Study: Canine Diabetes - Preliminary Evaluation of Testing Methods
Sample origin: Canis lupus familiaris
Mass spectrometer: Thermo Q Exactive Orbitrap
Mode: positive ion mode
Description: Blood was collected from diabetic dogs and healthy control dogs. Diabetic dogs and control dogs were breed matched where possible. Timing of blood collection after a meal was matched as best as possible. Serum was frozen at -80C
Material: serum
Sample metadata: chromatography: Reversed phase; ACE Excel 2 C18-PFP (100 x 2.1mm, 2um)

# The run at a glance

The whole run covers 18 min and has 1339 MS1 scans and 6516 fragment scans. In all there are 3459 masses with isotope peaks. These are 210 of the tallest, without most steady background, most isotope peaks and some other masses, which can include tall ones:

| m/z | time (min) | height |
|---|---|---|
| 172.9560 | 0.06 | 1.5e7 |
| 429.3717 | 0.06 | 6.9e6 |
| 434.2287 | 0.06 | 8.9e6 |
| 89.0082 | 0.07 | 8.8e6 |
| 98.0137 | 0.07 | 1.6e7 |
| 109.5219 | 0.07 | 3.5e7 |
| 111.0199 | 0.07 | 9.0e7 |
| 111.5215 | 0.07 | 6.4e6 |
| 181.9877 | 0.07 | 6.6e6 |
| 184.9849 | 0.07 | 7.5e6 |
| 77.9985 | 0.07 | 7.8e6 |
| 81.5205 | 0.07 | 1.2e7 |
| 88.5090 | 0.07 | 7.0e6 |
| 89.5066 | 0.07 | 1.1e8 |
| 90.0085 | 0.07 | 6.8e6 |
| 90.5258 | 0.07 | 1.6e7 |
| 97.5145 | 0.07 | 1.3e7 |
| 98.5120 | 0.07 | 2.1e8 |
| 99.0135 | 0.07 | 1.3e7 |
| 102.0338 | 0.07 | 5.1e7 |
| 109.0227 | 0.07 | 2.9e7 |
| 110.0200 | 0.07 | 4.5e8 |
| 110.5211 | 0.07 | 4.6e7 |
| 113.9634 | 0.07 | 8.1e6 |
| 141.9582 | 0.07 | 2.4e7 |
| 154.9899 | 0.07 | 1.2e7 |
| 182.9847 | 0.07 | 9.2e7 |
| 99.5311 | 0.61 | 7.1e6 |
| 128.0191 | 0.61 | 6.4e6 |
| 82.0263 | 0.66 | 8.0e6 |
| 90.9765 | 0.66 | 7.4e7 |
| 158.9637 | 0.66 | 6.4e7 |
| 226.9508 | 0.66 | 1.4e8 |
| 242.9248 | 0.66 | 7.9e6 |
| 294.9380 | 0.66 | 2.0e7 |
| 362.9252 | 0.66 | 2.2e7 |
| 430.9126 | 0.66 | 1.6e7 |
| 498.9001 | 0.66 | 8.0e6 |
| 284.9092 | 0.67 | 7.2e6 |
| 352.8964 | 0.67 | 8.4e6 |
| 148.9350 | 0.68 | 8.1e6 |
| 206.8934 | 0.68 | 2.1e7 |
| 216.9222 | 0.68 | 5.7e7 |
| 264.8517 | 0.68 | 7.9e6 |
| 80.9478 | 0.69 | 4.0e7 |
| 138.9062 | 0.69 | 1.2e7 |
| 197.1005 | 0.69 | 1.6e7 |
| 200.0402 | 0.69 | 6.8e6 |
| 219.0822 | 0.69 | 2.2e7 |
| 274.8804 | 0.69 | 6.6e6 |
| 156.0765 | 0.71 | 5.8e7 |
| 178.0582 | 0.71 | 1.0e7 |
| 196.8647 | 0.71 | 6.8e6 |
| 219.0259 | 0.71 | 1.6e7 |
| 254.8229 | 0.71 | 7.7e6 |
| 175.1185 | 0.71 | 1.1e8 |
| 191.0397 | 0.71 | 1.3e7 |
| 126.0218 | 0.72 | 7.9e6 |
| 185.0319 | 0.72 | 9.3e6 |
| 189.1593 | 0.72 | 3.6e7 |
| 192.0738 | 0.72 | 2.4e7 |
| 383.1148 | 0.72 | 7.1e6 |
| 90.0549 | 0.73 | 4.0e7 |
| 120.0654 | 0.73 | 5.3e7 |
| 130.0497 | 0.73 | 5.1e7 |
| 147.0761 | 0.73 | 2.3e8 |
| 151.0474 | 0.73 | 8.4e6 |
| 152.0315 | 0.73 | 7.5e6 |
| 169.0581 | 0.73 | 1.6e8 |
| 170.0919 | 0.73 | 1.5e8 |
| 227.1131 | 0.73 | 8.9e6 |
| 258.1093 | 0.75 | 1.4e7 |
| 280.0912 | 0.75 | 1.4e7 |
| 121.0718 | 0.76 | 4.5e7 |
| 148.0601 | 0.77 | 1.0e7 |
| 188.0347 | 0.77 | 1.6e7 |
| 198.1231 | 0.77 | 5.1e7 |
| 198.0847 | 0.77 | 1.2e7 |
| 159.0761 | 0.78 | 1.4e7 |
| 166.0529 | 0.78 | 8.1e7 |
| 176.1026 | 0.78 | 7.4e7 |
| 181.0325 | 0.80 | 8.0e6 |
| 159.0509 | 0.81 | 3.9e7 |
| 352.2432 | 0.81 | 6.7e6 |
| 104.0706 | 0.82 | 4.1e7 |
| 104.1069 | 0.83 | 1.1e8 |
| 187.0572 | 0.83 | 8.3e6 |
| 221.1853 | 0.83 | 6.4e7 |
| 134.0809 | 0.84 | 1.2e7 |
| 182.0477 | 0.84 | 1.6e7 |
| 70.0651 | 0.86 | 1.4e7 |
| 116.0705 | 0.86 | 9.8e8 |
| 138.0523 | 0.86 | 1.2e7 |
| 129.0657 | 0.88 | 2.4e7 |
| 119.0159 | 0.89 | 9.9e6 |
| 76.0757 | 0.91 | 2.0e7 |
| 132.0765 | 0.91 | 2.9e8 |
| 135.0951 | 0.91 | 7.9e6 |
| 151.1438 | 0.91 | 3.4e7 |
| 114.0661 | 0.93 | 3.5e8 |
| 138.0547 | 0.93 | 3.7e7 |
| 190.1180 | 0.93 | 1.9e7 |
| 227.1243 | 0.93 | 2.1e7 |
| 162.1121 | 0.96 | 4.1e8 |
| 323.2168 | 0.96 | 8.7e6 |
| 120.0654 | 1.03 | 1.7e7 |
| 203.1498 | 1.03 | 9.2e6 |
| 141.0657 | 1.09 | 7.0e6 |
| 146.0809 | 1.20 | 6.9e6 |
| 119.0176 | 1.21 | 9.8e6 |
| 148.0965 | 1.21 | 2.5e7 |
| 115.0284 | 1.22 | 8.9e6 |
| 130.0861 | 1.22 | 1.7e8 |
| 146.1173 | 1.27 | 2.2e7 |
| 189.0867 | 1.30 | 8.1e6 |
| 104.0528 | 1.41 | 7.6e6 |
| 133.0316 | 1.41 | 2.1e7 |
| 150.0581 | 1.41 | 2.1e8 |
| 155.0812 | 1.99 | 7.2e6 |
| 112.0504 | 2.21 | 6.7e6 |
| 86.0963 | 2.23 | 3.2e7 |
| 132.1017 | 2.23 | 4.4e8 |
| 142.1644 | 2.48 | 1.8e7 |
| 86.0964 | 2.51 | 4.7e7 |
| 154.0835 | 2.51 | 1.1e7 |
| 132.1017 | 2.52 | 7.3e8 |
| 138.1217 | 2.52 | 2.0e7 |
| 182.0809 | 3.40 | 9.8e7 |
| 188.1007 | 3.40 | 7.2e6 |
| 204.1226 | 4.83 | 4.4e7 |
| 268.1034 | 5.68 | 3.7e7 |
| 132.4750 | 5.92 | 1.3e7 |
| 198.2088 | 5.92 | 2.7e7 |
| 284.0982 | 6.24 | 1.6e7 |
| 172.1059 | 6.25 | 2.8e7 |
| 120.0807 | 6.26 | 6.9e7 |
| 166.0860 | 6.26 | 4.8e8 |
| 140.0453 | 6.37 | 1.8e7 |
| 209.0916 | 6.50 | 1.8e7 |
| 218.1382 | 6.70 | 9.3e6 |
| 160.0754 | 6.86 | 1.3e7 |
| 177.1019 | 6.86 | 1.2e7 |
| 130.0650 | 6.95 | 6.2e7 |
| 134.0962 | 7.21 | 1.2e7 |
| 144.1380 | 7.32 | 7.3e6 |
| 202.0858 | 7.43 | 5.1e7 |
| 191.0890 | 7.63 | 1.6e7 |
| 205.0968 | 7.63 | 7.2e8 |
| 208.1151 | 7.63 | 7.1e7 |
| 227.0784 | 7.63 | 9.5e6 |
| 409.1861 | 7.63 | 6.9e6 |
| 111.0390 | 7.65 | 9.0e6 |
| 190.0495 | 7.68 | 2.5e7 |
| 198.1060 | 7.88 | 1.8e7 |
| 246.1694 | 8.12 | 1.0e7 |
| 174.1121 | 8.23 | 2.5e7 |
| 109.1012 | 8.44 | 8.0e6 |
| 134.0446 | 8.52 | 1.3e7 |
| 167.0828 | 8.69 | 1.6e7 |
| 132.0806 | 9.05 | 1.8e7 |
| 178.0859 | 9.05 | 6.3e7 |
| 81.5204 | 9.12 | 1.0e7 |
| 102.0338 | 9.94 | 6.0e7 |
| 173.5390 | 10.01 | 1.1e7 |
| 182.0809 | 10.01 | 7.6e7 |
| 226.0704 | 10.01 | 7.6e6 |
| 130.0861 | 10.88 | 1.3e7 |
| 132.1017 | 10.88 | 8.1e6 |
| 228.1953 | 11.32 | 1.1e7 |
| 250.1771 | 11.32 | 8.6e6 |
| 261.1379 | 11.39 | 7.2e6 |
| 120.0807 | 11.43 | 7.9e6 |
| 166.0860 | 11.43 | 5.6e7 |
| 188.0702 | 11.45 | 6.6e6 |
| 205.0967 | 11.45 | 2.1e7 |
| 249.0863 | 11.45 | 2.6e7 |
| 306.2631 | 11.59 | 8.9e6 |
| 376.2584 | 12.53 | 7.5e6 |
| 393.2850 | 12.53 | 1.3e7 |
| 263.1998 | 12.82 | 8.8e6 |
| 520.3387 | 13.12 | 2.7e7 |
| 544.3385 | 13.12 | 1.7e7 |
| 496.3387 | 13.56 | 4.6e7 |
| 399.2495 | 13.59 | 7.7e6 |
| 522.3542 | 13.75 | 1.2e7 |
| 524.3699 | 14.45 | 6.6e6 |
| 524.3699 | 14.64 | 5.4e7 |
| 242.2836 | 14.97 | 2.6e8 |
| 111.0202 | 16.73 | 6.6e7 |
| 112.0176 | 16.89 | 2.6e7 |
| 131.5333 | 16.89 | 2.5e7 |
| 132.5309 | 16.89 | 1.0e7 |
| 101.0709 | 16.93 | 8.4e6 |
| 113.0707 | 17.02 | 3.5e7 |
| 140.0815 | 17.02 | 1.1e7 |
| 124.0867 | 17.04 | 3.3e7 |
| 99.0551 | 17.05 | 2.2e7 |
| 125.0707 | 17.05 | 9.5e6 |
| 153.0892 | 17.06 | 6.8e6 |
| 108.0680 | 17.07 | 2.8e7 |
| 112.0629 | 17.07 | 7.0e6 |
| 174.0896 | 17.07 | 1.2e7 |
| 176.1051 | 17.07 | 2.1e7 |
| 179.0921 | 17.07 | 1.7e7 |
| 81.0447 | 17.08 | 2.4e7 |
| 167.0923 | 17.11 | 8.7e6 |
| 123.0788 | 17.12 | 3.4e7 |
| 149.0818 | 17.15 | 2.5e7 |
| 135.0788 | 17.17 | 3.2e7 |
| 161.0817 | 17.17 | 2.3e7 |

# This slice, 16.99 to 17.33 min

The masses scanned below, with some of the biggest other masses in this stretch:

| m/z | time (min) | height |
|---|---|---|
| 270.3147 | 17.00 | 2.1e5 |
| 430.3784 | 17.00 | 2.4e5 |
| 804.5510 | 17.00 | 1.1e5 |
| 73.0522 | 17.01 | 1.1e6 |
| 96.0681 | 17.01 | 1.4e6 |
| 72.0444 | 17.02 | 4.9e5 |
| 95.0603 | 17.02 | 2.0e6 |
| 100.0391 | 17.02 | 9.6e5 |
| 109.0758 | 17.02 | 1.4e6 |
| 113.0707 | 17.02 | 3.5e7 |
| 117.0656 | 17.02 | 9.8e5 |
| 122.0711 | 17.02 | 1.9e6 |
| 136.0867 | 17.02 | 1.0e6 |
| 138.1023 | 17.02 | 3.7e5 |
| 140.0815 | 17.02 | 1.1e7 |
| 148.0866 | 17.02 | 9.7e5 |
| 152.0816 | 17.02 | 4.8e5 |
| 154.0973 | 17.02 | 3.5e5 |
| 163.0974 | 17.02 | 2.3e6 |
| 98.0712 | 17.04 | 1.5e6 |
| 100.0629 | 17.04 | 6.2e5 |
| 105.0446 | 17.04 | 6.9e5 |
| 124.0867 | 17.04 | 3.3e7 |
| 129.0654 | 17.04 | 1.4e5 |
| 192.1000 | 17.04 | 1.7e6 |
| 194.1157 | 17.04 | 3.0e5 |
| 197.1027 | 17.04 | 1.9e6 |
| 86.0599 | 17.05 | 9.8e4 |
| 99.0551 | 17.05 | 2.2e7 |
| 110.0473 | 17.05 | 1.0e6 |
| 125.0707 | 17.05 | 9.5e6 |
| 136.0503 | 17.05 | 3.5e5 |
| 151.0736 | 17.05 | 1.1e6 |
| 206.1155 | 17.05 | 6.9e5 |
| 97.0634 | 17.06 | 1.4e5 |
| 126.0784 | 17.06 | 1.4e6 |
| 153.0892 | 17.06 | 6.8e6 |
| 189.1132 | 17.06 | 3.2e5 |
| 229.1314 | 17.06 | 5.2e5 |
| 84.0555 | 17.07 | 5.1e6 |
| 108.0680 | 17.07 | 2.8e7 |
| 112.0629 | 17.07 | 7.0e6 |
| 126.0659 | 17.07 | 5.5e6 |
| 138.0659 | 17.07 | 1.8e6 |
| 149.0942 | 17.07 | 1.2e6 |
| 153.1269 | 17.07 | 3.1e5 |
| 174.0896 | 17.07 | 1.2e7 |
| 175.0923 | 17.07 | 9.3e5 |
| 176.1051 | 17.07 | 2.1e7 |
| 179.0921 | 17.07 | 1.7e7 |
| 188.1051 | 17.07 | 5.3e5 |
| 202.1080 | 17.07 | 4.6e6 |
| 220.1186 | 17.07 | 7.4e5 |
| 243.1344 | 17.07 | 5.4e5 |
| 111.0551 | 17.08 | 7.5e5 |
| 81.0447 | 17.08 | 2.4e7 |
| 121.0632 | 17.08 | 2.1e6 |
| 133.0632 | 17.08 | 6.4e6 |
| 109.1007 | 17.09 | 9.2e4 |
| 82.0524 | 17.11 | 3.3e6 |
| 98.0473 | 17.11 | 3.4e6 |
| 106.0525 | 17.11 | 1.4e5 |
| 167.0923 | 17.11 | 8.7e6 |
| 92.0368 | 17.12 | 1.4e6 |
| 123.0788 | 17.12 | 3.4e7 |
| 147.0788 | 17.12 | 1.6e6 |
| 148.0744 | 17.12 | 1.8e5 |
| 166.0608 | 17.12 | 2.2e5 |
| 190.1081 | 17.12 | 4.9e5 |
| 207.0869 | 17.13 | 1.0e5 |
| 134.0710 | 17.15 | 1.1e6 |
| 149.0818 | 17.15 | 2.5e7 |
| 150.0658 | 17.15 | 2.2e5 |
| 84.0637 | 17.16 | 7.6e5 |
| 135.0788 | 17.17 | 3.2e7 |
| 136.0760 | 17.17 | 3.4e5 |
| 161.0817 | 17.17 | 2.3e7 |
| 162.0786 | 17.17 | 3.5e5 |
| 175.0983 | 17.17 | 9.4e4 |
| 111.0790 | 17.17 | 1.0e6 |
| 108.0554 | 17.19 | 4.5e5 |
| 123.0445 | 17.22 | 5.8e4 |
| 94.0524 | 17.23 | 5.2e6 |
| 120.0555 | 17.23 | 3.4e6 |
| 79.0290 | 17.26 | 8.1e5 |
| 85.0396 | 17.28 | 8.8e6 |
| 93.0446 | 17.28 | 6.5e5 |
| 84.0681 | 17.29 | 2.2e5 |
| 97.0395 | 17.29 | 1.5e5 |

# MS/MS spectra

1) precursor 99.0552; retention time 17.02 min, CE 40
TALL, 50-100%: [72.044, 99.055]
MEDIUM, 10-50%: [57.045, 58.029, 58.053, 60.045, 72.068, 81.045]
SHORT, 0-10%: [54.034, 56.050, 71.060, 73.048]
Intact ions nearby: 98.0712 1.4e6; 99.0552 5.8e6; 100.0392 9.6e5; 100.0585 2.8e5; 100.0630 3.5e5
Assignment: Ion formula C4H7N2O+; adduct and structure open.
Peak assignments:
  m/z 54.034 C3H4N+
  m/z 56.050 C3H6N+
  m/z 57.045 C2H5N2+
  m/z 58.029 C2H4NO+
  m/z 60.045 C2H6NO+
  m/z 71.060 C3H7N2+
  m/z 72.044 C3H6NO+
  m/z 81.045 C4H5N2+
  m/z 99.055 C4H7N2O+ (precursor)

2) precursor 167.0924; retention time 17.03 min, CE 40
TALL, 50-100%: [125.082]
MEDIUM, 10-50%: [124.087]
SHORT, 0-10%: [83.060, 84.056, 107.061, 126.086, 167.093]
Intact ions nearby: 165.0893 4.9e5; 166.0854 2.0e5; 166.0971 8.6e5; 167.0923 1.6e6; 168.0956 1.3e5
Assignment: Ion formula C7H11N4O+; adduct and structure open.
Peak assignments:
  m/z 83.060 C4H7N2+
  m/z 84.056 C3H6N3+
  m/z 124.087 C6H10N3+
  m/z 125.082 C5H9N4+
  m/z 167.093 C7H11N4O+ (precursor)

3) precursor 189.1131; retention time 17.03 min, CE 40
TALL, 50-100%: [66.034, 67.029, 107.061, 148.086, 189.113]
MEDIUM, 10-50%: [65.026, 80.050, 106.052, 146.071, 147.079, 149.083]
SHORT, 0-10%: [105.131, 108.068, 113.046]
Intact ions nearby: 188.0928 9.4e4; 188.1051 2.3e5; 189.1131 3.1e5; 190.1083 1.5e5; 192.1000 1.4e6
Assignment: Ion formula C10H13N4+; adduct and structure open.
Peak assignments:
  m/z 65.026 C4H3N+•
  m/z 66.034 C4H4N+
  m/z 67.029 C3H3N2+
  m/z 80.050 C5H6N+
  m/z 106.052 C6H6N2+•
  m/z 107.061 C6H7N2+
  m/z 146.071 C8H8N3+
  m/z 147.079 C8H9N3+•
  m/z 148.086 C8H10N3+
  m/z 149.083 C7H9N4+
  m/z 189.113 C10H13N4+ (precursor)

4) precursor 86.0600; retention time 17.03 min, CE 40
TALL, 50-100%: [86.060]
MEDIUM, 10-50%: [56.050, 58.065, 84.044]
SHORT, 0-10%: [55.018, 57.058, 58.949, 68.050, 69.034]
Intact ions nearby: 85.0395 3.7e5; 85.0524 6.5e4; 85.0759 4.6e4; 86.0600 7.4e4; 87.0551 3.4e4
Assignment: Best ion formula, uncertain: C4H8NO+.
Peak assignments:
  m/z 55.018 C3H3O+
  m/z 56.050 C3H6N+
  m/z 58.065 C3H8N+
  m/z 68.050 C4H6N+
  m/z 69.034 C4H5O+
  m/z 86.060 C4H8NO+ (precursor)

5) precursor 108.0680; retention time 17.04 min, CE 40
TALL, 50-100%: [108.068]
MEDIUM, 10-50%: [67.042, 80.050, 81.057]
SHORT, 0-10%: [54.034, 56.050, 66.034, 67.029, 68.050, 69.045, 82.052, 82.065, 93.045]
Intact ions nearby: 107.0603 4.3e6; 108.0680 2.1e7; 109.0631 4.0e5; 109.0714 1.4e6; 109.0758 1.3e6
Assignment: Mass differences fit HCN to 81.057.

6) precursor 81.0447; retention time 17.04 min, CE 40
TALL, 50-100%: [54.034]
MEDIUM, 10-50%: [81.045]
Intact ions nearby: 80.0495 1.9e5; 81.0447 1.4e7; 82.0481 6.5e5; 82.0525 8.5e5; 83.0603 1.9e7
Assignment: Ion C4H5N2+, likely [M+H]+ of C4H4N2; structure open.
Possible structures for C4H4N2 [M+H]+ (probability):
  Pyrimidine, c1cncnc1: 0.11
  Pyrazine, c1cnccn1: 0.11
  Pyridazine, c1ccnnc1: 0.11
  something else: 0.67
Peak assignments:
  m/z 54.034 C3H4N+
  m/z 81.045 C4H5N2+ (precursor)

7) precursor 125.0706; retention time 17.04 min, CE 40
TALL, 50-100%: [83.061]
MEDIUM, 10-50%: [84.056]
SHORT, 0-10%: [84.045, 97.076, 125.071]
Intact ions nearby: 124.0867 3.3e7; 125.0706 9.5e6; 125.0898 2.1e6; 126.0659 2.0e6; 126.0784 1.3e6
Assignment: Ion C6H9N2O+, likely [M+H]+ of C6H8N2O; structure open.
Peak assignments:
  m/z 83.061 C4H7N2+
  m/z 84.045 C4H6NO+
  m/z 97.076 C5H9N2+
  m/z 125.071 C6H9N2O+ (precursor)

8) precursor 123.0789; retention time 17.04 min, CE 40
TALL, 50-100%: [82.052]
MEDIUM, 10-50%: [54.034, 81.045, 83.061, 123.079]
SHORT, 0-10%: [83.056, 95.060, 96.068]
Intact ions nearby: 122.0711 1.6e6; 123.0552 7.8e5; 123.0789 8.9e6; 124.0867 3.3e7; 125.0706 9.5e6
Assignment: Not annotated.

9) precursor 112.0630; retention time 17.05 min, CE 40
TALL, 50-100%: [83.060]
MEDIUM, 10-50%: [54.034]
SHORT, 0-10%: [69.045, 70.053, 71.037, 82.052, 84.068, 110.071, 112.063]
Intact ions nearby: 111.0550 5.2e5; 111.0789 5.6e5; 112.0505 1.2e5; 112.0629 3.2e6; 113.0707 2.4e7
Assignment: Unknown.

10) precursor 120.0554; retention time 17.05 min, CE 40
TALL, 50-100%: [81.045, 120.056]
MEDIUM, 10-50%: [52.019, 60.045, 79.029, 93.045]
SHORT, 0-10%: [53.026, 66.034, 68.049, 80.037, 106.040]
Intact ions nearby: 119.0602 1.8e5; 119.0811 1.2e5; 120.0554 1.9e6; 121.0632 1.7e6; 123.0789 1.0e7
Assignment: Ion formula C6H6N3+; adduct and structure open.
Peak assignments:
  m/z 52.019 C3H2N+
  m/z 66.034 C4H4N+
  m/z 79.029 C4H3N2+
  m/z 80.037 C4H4N2+•
  m/z 81.045 C4H5N2+
  m/z 93.045 C5H5N2+
  m/z 106.040 C5H4N3+
  m/z 120.056 C6H6N3+ (precursor)

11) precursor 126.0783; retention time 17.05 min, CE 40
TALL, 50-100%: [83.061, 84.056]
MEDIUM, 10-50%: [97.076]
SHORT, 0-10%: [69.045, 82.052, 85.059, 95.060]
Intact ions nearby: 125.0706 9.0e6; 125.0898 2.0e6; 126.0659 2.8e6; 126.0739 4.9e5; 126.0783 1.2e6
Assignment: Not annotated. The spectrum may be mixed.

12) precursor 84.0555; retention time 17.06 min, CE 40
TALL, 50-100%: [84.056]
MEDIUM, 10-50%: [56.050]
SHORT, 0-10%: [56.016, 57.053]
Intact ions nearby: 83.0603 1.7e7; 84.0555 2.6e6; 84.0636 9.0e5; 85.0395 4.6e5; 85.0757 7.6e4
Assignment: Ion formula C3H6N3+; adduct and structure open. This scan alone may not settle the call.

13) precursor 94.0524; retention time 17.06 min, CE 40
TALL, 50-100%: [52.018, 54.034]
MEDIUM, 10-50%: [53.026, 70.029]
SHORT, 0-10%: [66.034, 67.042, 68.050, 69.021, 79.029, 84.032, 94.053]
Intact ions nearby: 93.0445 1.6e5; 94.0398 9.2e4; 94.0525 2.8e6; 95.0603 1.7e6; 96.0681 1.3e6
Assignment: No confident match or formula.

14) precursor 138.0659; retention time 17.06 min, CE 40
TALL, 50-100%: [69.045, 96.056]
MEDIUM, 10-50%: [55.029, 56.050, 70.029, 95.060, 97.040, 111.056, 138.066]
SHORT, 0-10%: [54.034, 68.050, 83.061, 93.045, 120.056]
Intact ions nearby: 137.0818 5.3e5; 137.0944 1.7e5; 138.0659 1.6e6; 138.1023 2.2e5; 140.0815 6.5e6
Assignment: Ion formula C6H8N3O+; adduct and structure open.
Peak assignments:
  m/z 54.034 C3H4N+
  m/z 55.029 C2H3N2+
  m/z 56.050 C3H6N+
  m/z 68.050 C4H6N+
  m/z 69.045 C3H5N2+
  m/z 70.029 C3H4NO+
  m/z 83.061 C4H7N2+
  m/z 95.060 C5H7N2+
  m/z 96.056 C4H6N3+
  m/z 97.040 C4H5N2O+
  m/z 111.056 C5H7N2O+
  m/z 120.056 C6H6N3+
  m/z 138.066 C6H8N3O+ (precursor)

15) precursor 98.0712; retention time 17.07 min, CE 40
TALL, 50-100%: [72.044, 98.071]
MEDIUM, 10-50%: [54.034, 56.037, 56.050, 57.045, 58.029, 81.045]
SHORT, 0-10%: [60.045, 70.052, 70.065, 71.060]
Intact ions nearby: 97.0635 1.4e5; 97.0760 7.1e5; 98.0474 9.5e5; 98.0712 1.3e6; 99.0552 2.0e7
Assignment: Comes out with scan 6, and together they fit one molecule, C4H4N2, as [M+H]+ there and [M+NH4]+ here. So this ion is probably C4H8N3+.
Peak assignments:
  m/z 54.034 C3H4N+
  m/z 56.050 C3H6N+
  m/z 57.045 C2H5N2+
  m/z 71.060 C3H7N2+
  m/z 81.045 C4H5N2+
  m/z 98.071 C4H8N3+ (precursor)

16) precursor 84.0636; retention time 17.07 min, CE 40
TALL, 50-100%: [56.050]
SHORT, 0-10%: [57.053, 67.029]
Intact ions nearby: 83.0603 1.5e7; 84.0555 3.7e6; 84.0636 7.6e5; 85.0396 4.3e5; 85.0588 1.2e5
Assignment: Ion C4H7N2+, likely [M+H]+ of C4H6N2; structure open. The selected precursor is its M+1 isotope peak. The spectrum may be mixed.

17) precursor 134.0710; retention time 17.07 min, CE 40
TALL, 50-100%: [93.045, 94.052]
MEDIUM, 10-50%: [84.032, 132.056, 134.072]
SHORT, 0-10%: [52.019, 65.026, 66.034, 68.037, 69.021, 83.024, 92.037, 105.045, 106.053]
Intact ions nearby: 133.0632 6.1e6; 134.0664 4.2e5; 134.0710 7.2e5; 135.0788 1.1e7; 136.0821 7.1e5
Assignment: Ion formula C7H8N3+; adduct and structure open.
Peak assignments:
  m/z 52.019 C3H2N+
  m/z 93.045 C5H5N2+
  m/z 94.052 C5H6N2+•
  m/z 134.072 C7H8N3+ (precursor)

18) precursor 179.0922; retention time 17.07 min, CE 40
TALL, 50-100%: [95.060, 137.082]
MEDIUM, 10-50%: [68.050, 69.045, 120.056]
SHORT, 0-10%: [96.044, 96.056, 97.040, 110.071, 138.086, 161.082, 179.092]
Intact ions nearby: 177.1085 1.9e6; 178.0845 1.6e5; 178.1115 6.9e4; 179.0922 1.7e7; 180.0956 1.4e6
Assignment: Ion formula C8H11N4O+; adduct and structure open.
Peak assignments:
  m/z 68.050 C4H6N+
  m/z 69.045 C3H5N2+
  m/z 95.060 C5H7N2+
  m/z 96.044 C5H6NO+
  m/z 96.056 C4H6N3+
  m/z 110.071 C5H8N3+
  m/z 120.056 C6H6N3+
  m/z 137.082 C6H9N4+
  m/z 161.082 C8H9N4+
  m/z 179.092 C8H11N4O+ (precursor)

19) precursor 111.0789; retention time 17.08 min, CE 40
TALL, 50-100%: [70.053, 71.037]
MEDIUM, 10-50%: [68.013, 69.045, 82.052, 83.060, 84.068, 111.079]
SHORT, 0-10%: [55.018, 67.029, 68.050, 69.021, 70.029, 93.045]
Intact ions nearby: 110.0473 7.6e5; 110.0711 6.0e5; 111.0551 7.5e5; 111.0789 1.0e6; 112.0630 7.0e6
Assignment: Mass differences fit HCN to 84.068.

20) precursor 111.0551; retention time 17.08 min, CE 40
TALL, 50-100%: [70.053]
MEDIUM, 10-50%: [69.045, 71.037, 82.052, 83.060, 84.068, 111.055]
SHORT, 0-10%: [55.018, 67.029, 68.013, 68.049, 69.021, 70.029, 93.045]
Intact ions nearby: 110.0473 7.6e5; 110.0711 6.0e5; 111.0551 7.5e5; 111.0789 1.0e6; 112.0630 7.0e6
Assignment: Ion formula C5H7N2O+; adduct and structure open.
Peak assignments:
  m/z 55.018 C3H3O+
  m/z 67.029 C3H3N2+
  m/z 68.013 C3H2NO+
  m/z 68.049 C4H6N+
  m/z 69.045 C3H5N2+
  m/z 70.029 C3H4NO+
  m/z 83.060 C4H7N2+
  m/z 93.045 C5H5N2+
  m/z 111.055 C5H7N2O+ (precursor)

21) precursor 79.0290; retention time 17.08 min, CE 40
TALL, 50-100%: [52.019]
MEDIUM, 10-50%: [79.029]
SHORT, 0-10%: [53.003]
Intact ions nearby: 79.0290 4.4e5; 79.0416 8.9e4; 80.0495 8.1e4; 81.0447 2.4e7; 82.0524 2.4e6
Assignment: Ion C4H3N2+, likely [M+H]+ of C4H2N2; structure open.
Peak assignments:
  m/z 52.019 C3H2N+
  m/z 79.029 C4H3N2+ (precursor)

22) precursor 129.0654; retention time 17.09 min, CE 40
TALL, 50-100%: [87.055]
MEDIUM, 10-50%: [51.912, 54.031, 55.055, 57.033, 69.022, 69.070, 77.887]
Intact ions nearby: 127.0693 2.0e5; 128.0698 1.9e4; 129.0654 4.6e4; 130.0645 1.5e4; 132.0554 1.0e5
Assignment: Ion formula C5H9N2O2+; adduct and structure open.
Possible structures for C5H8N2O2 [M+H]+ (probability):
  1-acetylimidazolidin-2-one, CC(=O)N1CCNC1=O: 0.11
  something else: 0.89
Peak assignments:
  m/z 55.055 C4H7+
  m/z 57.033 C3H5O+
  m/z 87.055 C3H7N2O+

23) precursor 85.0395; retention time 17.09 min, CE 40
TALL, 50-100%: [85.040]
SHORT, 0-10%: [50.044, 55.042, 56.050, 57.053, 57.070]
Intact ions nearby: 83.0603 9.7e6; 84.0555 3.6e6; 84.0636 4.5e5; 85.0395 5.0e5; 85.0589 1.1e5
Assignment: Best ion formula, uncertain: C3H5N2O+.

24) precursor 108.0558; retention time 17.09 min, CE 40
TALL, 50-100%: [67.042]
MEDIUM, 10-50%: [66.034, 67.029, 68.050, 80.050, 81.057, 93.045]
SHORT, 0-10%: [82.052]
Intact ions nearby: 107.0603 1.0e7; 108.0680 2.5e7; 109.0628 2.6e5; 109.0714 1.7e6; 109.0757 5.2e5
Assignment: Ion C5H6N3+, likely [M+H]+ of C5H5N3; structure open. The spectrum may be mixed.
Peak assignments:
  m/z 66.034 C4H4N+
  m/z 67.029 C3H3N2+
  m/z 68.050 C4H6N+

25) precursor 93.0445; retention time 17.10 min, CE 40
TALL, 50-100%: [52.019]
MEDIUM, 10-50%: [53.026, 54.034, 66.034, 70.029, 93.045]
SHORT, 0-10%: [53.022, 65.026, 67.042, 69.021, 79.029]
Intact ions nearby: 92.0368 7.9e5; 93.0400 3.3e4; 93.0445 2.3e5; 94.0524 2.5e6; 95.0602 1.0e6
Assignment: Ion formula C5H5N2+; adduct and structure open.
Peak assignments:
  m/z 52.019 C3H2N+
  m/z 54.034 C3H4N+
  m/z 66.034 C4H4N+
  m/z 93.045 C5H5N2+ (precursor)

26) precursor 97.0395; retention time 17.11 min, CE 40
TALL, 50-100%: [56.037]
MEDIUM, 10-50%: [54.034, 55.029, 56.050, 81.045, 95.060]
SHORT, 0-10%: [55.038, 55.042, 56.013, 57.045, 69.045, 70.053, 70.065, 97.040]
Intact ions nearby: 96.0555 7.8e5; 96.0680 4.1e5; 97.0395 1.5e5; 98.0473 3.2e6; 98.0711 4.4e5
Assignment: Best ion formula, uncertain: C4H5N2O+. The spectrum may be mixed.
Peak assignments:
  m/z 54.034 C3H4N+
  m/z 55.029 C2H3N2+
  m/z 69.045 C3H5N2+
  m/z 97.040 C4H5N2O+ (precursor)

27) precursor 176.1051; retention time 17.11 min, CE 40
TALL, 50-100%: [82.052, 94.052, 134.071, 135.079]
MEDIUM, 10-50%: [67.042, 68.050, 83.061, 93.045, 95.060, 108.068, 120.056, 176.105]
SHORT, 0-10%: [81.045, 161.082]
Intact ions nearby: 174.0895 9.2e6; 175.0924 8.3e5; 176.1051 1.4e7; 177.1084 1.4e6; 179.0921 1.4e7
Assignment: No annotation.

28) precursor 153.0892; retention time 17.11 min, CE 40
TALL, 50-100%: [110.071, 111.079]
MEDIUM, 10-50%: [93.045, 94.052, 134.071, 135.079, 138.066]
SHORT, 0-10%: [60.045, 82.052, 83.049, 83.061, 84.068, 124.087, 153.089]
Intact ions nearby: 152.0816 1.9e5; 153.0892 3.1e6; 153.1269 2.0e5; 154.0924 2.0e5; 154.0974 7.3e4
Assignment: Mass differences fit H2O to 135.079, C2H2O to 111.079.

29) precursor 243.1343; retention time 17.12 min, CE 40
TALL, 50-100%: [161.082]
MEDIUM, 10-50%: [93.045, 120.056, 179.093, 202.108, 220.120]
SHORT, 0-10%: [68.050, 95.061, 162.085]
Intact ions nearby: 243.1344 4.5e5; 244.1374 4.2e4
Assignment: Best ion formula, uncertain: C12H15N6+. Another ion of the same compound would help confirm this.
Peak assignments:
  m/z 93.045 C5H5N2+
  m/z 120.056 C6H6N3+
  m/z 161.082 C8H9N4+
  m/z 202.108 C10H12N5+

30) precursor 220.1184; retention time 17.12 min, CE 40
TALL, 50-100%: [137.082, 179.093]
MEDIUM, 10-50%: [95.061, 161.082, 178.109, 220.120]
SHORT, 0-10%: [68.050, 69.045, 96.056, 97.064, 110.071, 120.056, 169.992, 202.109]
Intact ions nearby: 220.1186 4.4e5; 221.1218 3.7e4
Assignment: Best ion formula, uncertain: C10H14N5O+. Another ion of the same compound would help confirm this.
Peak assignments:
  m/z 68.050 C4H6N+
  m/z 69.045 C3H5N2+
  m/z 95.061 C5H7N2+
  m/z 96.056 C4H6N3+
  m/z 110.071 C5H8N3+
  m/z 120.056 C6H6N3+
  m/z 137.082 C6H9N4+
  m/z 161.082 C8H9N4+
  m/z 178.109 C8H12N5+
  m/z 179.093 C8H11N4O+
  m/z 202.109 C10H12N5+
  m/z 220.120 C10H14N5O+ (precursor)

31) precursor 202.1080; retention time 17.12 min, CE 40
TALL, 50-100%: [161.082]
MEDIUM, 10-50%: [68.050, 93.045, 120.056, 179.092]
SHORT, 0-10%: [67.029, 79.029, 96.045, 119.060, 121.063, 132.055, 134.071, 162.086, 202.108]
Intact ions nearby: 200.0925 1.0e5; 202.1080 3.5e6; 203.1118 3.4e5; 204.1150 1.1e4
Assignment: Ion formula C10H12N5+; adduct and structure open.
Peak assignments:
  m/z 67.029 C3H3N2+
  m/z 68.050 C4H6N+
  m/z 79.029 C4H3N2+
  m/z 93.045 C5H5N2+
  m/z 119.060 C7H7N2+
  m/z 120.056 C6H6N3+
  m/z 132.055 C7H6N3+
  m/z 134.071 C7H8N3+
  m/z 161.082 C8H9N4+
  m/z 202.108 C10H12N5+ (precursor)

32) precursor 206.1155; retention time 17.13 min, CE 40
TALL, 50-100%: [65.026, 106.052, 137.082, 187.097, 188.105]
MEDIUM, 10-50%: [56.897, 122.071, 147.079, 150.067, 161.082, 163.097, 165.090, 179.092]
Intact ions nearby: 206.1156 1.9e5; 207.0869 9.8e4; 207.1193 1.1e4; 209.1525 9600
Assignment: Mass differences fit H2O to 188.105.

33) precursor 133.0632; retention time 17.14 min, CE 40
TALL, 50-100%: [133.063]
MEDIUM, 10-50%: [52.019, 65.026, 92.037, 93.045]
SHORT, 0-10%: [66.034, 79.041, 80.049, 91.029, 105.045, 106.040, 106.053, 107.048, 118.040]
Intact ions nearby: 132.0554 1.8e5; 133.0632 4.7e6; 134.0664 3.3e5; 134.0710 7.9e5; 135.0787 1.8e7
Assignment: Mass differences fit HCN to 106.053.

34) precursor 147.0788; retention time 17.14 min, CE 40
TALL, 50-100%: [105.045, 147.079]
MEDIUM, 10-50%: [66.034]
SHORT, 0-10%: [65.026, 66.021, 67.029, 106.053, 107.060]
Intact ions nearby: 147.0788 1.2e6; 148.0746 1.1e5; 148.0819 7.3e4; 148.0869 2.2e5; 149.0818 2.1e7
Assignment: Unassigned.

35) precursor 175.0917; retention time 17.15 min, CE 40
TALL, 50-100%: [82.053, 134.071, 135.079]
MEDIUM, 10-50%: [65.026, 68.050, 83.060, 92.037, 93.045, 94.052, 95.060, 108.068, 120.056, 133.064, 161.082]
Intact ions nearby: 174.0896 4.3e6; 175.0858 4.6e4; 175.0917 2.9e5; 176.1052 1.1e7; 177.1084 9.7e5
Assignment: No annotation.

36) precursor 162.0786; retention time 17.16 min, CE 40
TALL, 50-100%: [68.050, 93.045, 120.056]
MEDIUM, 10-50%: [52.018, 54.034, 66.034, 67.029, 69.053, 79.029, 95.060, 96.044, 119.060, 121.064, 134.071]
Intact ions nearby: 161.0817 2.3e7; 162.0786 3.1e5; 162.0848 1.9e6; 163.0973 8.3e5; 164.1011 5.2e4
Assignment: Unknown. The spectrum may be mixed.

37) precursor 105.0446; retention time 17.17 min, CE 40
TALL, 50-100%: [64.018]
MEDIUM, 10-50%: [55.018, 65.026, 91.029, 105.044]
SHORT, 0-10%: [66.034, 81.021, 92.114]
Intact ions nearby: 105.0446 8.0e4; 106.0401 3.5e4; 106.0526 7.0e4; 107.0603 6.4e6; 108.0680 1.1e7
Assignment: Best ion formula, uncertain: C6H5N2+.
Peak assignments:
  m/z 64.018 C4H2N+
  m/z 65.026 C4H3N+•
  m/z 66.034 C4H4N+
  m/z 91.029 C5H3N2+
  m/z 105.044 C6H5N2+ (precursor)

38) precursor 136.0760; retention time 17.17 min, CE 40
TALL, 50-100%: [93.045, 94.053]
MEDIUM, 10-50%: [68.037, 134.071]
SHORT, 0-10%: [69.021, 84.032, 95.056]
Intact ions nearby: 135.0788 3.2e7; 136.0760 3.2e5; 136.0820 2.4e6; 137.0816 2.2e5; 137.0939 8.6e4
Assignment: No annotation. The spectrum may be mixed.

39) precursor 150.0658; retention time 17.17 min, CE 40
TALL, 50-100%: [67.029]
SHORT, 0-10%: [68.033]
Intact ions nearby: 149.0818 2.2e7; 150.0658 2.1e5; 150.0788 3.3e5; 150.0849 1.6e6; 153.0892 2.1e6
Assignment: Ion C7H8N3O+, likely [M+H]+ of C7H7N3O; structure open. The spectrum may be mixed.
Peak assignments:
  m/z 67.029 C3H3N2+

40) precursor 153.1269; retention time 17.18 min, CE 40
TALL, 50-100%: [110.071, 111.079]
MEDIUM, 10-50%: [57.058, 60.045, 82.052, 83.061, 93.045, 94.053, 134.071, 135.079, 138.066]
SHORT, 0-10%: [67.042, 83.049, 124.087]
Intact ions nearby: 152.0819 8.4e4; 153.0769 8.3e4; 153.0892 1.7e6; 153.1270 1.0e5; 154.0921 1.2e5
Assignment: Ion formula C10H17O+; adduct and structure open. This scan alone may not settle the call. Much of the strong signal is not assigned to this ion. The spectrum may be mixed.

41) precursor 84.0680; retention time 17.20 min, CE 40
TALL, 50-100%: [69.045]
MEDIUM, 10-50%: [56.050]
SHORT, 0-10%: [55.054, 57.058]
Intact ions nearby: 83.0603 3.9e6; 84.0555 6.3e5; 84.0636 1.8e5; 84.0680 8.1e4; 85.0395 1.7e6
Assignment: Unassigned. The spectrum may be mixed.

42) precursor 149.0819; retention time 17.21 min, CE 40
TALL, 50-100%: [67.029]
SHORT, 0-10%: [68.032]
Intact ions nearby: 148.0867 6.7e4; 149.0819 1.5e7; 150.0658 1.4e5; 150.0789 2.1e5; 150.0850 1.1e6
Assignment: Ion formula C7H9N4+; adduct and structure open.
Peak assignments:
  m/z 67.029 C3H3N2+

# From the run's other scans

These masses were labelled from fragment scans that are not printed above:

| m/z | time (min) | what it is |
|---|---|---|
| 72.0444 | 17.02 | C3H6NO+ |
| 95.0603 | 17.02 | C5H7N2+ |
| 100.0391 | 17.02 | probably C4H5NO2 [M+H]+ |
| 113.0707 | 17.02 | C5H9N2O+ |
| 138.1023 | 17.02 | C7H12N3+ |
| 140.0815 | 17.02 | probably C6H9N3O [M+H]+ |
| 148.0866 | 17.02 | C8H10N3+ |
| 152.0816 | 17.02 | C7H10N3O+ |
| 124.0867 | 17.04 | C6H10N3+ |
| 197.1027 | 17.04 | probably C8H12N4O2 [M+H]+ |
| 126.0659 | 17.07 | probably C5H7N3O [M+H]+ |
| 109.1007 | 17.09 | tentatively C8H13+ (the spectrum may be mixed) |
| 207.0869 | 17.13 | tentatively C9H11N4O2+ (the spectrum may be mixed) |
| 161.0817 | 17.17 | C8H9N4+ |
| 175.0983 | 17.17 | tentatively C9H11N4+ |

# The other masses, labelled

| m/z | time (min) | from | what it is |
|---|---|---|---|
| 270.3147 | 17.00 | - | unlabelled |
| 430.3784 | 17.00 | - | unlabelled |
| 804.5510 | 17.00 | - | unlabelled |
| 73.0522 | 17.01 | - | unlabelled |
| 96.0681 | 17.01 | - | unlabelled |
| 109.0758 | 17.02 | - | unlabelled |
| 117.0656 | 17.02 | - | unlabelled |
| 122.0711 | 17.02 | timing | probably [M+H-H2O]+ of the molecule that gives 140.0815 (C6H9N3O) |
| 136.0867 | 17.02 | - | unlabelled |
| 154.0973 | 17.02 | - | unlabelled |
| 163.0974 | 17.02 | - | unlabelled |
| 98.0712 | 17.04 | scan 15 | probably C4H7N3 [M+H]+ |
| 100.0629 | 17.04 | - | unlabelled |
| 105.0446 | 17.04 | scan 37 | tentatively C6H5N2+ |
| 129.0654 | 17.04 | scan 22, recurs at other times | C5H9N2O2+ (perhaps background, or a peak's tail) |
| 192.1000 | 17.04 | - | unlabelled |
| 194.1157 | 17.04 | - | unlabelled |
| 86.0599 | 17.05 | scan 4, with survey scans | probably an isotope peak of 84.0555, and not the ion that its scan alone suggests |
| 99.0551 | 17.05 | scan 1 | C4H7N2O+ |
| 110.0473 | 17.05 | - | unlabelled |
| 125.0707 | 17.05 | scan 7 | probably C6H8N2O [M+H]+ |
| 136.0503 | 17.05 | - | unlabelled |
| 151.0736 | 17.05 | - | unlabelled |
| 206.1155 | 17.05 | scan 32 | unlabelled |
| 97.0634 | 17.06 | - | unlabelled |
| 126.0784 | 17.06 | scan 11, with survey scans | probably an isotope peak of 123.0788 |
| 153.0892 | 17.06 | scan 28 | unlabelled |
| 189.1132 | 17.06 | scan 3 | C10H13N4+ |
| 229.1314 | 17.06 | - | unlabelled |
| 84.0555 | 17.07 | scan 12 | probably C3H6N3+ |
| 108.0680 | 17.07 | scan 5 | unlabelled |
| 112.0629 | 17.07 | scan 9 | unlabelled |
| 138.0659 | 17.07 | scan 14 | C6H8N3O+ |
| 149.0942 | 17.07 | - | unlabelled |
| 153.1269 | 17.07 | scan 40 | probably C10H17O+ (the spectrum may be mixed) |
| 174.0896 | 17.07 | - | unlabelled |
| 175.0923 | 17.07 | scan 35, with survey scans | probably an isotope peak of 174.0896 |
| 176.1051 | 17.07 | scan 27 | unlabelled |
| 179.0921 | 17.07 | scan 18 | C8H11N4O+ |
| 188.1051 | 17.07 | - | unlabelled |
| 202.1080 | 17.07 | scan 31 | C10H12N5+ |
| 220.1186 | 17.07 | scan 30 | tentatively C10H14N5O+ |
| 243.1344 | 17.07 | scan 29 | tentatively C12H15N6+ |
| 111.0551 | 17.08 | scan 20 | C5H7N2O+ |
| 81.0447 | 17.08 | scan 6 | probably C4H4N2 [M+H]+ |
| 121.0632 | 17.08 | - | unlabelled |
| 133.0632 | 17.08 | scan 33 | unlabelled |
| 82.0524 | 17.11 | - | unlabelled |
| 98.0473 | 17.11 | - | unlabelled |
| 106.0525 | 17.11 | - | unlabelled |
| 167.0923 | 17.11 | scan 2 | C7H11N4O+ |
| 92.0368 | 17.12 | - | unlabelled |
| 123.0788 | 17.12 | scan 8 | unlabelled |
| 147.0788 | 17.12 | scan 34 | unlabelled |
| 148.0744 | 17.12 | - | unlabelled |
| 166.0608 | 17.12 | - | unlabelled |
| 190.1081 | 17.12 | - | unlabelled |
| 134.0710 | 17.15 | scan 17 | C7H8N3+ |
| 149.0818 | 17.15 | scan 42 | C7H9N4+ |
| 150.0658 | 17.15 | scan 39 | probably C7H7N3O [M+H]+ (the spectrum may be mixed) |
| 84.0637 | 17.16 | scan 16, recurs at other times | perhaps an isotope peak of C4H7N2+ (perhaps background, or a peak's tail) |
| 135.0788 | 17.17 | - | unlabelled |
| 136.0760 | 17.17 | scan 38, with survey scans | probably an isotope peak of 135.0788 |
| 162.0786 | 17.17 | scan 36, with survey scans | probably an isotope peak of 161.0817 |
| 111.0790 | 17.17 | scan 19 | unlabelled |
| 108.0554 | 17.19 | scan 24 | probably C5H5N3 [M+H]+ (the spectrum may be mixed) |
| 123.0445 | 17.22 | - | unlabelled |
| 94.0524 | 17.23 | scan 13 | unlabelled |
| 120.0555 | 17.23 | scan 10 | C6H6N3+ |
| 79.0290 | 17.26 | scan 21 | probably C4H2N2 [M+H]+ |
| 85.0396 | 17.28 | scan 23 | tentatively C3H5N2O+ |
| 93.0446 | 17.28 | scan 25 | C5H5N2+ |
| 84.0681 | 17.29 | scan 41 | unlabelled |
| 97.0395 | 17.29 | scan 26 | tentatively C4H5N2O+ (the spectrum may be mixed) |

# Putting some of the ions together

- At 17.02 min, 2 masses probably come from one molecule, C6H9N3O: 140.0815 [M+H]+ and 122.0711 [M+H-H2O]+.